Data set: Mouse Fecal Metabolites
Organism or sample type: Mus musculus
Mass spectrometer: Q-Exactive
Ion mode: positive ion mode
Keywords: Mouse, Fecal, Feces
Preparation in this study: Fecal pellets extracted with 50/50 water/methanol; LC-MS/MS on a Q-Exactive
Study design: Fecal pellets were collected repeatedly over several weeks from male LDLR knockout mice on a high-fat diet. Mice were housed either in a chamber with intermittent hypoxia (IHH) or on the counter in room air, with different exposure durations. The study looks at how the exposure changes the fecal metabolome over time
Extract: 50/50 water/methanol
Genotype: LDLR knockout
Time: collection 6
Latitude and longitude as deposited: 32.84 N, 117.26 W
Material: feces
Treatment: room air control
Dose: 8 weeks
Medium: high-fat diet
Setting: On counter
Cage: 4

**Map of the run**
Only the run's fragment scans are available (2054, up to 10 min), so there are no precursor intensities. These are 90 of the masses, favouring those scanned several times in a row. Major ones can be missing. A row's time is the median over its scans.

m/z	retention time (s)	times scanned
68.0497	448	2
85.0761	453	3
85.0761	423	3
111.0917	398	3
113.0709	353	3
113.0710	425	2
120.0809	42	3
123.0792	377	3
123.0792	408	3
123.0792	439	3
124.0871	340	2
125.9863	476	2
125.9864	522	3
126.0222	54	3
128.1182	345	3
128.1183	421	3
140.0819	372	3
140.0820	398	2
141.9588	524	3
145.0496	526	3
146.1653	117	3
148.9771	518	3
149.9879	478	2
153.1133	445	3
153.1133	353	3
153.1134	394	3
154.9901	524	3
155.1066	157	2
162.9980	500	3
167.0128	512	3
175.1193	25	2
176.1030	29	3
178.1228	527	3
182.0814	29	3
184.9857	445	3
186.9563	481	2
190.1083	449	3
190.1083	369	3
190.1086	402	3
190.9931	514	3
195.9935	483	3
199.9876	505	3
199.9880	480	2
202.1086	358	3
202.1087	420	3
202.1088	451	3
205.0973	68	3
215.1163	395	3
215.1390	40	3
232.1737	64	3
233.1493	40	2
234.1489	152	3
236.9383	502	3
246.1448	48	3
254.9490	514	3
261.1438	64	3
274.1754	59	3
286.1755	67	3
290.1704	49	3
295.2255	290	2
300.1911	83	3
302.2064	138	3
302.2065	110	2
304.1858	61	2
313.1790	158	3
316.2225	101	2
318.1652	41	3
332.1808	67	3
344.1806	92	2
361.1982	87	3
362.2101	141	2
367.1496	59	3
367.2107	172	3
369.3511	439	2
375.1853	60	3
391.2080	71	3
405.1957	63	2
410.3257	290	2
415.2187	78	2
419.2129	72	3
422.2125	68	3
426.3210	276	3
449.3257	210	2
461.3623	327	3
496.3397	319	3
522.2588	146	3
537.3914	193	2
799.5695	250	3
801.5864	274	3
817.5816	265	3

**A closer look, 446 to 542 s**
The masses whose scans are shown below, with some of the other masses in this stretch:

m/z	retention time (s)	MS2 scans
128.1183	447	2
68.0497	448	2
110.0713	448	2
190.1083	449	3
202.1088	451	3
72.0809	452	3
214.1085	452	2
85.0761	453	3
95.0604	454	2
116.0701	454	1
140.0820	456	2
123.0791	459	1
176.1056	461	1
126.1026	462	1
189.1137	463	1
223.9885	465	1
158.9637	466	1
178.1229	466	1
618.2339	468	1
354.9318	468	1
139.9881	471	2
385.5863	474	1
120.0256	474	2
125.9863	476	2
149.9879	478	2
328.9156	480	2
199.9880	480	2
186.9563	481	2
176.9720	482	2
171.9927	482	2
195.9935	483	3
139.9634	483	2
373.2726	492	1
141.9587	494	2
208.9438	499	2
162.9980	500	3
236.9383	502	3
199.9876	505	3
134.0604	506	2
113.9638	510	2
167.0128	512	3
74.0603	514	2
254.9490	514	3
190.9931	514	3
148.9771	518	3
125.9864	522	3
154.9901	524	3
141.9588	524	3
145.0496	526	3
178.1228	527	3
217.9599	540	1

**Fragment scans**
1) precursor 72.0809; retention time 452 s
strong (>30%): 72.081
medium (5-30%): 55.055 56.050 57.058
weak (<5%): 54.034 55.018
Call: Likely formula C4H9N ([M+H]+, ion C4H10N+).
Possible structures for C4H9N [M+H]+ (probability):
  Pyrrolidine, C1CCNC1 (0.26)
  3-Buten-1-amine, C=CCCN (0.08)
  cyclopropyl(methanidyl)azanium, [CH2-][NH2+]C1CC1 (0.03)
  other (0.63)
Peak formulas, by exact mass:
  72.081 = C4H10N+ (precursor)
  56.050 = C3H6N+ (loss of CH4)
  55.055 = C4H7+ (loss of NH3)

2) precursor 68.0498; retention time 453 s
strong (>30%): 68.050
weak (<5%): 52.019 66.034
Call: Likely formula C4H5N ([M+H]+, ion C4H6N+).

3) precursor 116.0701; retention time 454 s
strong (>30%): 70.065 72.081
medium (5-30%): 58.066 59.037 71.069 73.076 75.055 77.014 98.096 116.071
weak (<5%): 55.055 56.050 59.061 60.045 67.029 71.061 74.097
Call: [M+H]+ of C5H9NO2, probably Proline, O=C(O)C1CCCN1.
Possible structures for C5H9NO2 [M+H]+ (probability):
  Proline, O=C(O)C1CCCN1 (0.71)
  2-(prop-1-enylamino)acetic acid, CC=CNCC(=O)O (0.05)
  other (0.24)
Peak formulas, by exact mass:
  116.071 = C5H10NO2+ (precursor)
  72.081 = C4H10N+ (loss of CO2)
  70.065 = C4H8N+ pyrrolinium (proline/pyrrolidine immonium)
  60.045 = C2H6NO+ (loss of C3H4O)
  58.066 = C3H8N+ (loss of C2H2O2)
  56.050 = C3H6N+ (loss of C2H4O2)
  55.055 = C4H7+ (loss of CH3NO2)

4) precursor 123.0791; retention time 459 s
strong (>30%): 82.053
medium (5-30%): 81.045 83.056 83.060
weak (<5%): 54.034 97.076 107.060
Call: Small ions: 83.060 C4H7N2+, 81.045 C4H5N2+. No formula scored well. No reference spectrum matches.

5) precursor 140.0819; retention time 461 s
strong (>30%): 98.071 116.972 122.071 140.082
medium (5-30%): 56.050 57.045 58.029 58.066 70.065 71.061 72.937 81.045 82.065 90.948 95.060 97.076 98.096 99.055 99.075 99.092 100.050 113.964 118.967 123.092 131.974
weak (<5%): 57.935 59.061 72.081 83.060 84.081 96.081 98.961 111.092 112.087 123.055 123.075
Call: Likely formula C6H9N3O ([M+H]+, ion C6H10N3O+).
Peak formulas, by exact mass:
  140.082 = C6H10N3O+ (precursor)
  122.071 = C6H8N3+ (loss of H2O)
  100.050 = C3H6N3O+ (loss of C3H4)
  99.055 = C4H7N2O+ (loss of C2H3N)
  98.071 = C4H8N3+ (loss of C2H2O)
  97.076 = C5H9N2+ (loss of HNCO)
  95.060 = C5H7N2+ (loss of CH3NO)
  83.060 = C4H7N2+ (loss of C2H3NO)
  82.065 = C5H8N+ (loss of CH2N2O)
  81.045 = C4H5N2+ (loss of C2H5NO)
  71.061 = C3H7N2+ (loss of C3H3NO)
  70.065 = C4H8N+ (loss of C2H2N2O)
  59.061 = C2H7N2+ (loss of C4H3NO)
  58.066 = C3H8N+ (loss of C3H2N2O)
  58.029 = C2H4NO+ (loss of C4H6N2)
  57.045 = C2H5N2+ (loss of C4H5NO)
  56.050 = C3H6N+ (loss of C3H4N2O)

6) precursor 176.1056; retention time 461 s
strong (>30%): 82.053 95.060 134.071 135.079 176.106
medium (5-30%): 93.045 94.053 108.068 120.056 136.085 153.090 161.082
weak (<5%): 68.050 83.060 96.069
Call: Ion formula probably C11H14NO+. This scan alone may not settle the call.

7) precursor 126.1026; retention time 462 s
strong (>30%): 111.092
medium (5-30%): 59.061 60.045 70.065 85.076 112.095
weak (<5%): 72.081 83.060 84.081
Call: Ion formula C6H12N3+; adduct and structure open.

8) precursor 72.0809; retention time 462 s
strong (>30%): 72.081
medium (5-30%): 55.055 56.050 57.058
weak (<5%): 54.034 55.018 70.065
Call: Likely formula C4H9N ([M+H]+, ion C4H10N+).
Possible structures for C4H9N [M+H]+ (probability):
  Pyrrolidine, C1CCNC1 (0.43)
  3-Buten-1-amine, C=CCCN (0.08)
  cyclopropyl(methanidyl)azanium, [CH2-][NH2+]C1CC1 (0.03)
  other (0.46)
Peak formulas, by exact mass:
  72.081 = C4H10N+ (precursor)
  56.050 = C3H6N+ (loss of CH4)
  55.055 = C4H7+ (loss of NH3)

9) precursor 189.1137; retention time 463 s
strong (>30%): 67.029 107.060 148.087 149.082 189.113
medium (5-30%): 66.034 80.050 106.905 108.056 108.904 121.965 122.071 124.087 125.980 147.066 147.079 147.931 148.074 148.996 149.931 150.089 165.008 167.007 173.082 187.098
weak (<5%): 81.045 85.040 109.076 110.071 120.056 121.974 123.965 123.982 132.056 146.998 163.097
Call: Ion formula probably C10H13N4+.
Peak formulas, by exact mass:
  189.113 = C10H13N4+ (precursor)
  173.082 = C9H9N4+ (loss of CH4)
  163.097 = C8H11N4+ (loss of C2H2)
  149.082 = C7H9N4+ (loss of C3H4)
  148.087 = C8H10N3+ (loss of C2H3N)
  147.066 = C7H7N4+ (loss of C3H6)
  124.087 = C6H10N3+ (loss of C4H3N)
  122.071 = C6H8N3+ (loss of C4H5N)
  108.056 = C5H6N3+ (loss of C5H7N)
  107.060 = C6H7N2+ (loss of C4H6N2)
  81.045 = C4H5N2+ (loss of C6H8N2)
  80.050 = C5H6N+ (loss of C5H7N3)
  67.029 = C3H3N2+ (loss of C7H10N2)
  66.034 = C4H4N+ (loss of C6H9N3)

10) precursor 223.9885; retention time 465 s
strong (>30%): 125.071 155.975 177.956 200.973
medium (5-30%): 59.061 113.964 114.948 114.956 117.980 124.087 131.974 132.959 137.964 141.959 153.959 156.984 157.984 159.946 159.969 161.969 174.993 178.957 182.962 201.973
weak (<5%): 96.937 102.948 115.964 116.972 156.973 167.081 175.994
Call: Reads as inorganic or metal-containing ion.

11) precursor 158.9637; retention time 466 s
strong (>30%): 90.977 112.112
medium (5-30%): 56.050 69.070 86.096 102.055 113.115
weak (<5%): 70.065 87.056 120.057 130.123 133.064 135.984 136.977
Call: Reads as salt cluster ion. This scan alone may not settle the call.

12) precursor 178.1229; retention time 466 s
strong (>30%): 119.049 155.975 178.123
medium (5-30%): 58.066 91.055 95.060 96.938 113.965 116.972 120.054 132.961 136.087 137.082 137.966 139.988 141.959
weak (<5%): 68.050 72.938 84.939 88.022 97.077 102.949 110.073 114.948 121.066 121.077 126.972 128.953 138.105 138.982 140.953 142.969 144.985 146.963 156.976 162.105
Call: Likely formula C11H16NO ([M]+, ion C11H16NO+).

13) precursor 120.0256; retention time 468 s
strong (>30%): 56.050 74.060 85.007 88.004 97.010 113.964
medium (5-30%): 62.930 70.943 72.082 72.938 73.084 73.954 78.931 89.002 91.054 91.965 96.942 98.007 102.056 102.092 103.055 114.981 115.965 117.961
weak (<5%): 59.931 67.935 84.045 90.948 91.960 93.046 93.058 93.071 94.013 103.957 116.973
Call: Reads as inorganic or metal-containing ion. This scan alone may not settle the call.

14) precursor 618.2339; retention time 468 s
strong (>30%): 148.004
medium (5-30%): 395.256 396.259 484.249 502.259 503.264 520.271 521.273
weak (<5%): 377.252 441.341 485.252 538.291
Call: [M+Na]+ of C26H45NO10S2; a weak lead is 3-Sulfocholyltaurine, CC(CCC(=O)NCCS(=O)(=O)O)C1CCC2C3C(O)CC4CC(OS(=O)(=O)O)CCC4(C)C3CC(O)C12C or something close to it.
Possible structures for C26H45NO10S2 [M+Na]+ (probability):
  3-Sulfocholyltaurine, CC(CCC(=O)NCCS(=O)(=O)O)C1CCC2C3C(O)CC4CC(OS(=O)(=O)O)CCC4(C)C3CC(O)C12C (0.14)
  CC(CCC(=O)NCCS(=O)(=O)O)C1CCC2C3C(OS(=O)(=O)O)CC4CC(O)CCC4(C)C3CC(O)C12C (0.09)
  CC(CCC(=O)NCCS(=O)(=O)O)C1CCC2C3C(OS(=O)(=O)O)C(O)C4CC(O)CCC4(C)C3CCC12C (0.07)
  other (0.70)
Peak formulas, by exact mass:
  520.271 = C26H43NNaO6S+ (loss of H2O4S)

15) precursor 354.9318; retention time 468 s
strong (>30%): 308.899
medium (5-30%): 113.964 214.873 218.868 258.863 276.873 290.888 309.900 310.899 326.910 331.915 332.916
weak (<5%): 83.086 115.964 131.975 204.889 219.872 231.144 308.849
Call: Reads as inorganic or metal-containing ion.

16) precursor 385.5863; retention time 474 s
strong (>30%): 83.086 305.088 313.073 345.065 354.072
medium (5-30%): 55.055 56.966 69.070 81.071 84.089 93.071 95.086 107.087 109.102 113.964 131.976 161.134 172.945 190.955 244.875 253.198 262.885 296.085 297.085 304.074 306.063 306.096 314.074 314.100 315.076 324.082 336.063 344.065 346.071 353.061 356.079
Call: Small ions: 109.102 C8H13+, 107.087 C8H11+, 95.086 C7H11+, 93.071 C7H9+, 83.086 C6H11+, 81.071 C6H9+, 69.070 C5H9+, 55.055 C4H7+. No formula scored well. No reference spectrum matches.

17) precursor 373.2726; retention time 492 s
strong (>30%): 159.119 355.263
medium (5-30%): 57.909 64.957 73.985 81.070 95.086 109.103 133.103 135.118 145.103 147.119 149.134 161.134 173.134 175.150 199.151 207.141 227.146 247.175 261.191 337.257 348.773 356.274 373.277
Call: Ion formula C24H37O3+; adduct and structure open.

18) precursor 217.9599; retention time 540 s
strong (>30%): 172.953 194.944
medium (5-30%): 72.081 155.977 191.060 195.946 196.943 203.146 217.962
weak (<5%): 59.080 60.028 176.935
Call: Reads as inorganic or metal-containing ion.

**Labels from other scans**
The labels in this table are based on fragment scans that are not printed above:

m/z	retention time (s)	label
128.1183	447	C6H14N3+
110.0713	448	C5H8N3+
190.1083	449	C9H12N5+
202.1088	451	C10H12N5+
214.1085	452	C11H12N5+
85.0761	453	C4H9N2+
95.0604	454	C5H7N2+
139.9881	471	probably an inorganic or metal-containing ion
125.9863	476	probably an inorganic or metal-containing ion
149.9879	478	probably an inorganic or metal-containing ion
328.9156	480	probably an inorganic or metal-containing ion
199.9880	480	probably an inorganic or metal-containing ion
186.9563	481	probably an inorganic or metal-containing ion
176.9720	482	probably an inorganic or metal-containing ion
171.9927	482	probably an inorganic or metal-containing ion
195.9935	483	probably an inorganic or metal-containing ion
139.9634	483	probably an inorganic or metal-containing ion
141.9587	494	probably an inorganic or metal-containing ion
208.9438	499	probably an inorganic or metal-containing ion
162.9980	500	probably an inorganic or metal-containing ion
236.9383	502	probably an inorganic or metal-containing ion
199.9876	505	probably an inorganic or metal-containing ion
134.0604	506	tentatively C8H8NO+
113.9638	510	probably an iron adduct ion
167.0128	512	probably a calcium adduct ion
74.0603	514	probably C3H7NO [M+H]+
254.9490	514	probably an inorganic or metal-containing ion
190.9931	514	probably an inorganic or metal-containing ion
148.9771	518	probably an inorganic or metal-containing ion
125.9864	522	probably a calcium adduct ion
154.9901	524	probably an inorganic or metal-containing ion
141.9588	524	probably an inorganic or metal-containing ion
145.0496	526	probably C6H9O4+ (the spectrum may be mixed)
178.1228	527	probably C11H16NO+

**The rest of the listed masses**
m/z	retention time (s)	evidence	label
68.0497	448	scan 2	probably C4H5N [M+H]+
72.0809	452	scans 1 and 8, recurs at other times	probably C4H9N [M+H]+ (perhaps background, or a peak's tail)
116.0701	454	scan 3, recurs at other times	likely Proline, C5H9NO2 [M+H]+ (perhaps background, or a peak's tail)
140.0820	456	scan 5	probably C6H9N3O [M+H]+
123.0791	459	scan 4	unknown
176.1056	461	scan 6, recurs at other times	tentatively C11H14NO+ (perhaps background, or a peak's tail)
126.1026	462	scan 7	probably C6H12N3+
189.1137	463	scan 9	tentatively C10H13N4+
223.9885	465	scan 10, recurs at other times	probably an inorganic or metal-containing ion (perhaps background, or a peak's tail)
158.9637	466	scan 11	probably a salt cluster ion
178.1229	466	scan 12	probably C11H16NO [M]+
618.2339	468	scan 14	tentatively 3-Sulfocholyltaurine or an isomer, C26H45NO10S2 [M+Na]+
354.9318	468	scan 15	probably an inorganic or metal-containing ion
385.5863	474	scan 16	unknown
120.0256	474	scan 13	probably an inorganic or metal-containing ion
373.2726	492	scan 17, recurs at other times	probably C24H37O3+ (perhaps background, or a peak's tail)
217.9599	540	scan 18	probably an inorganic or metal-containing ion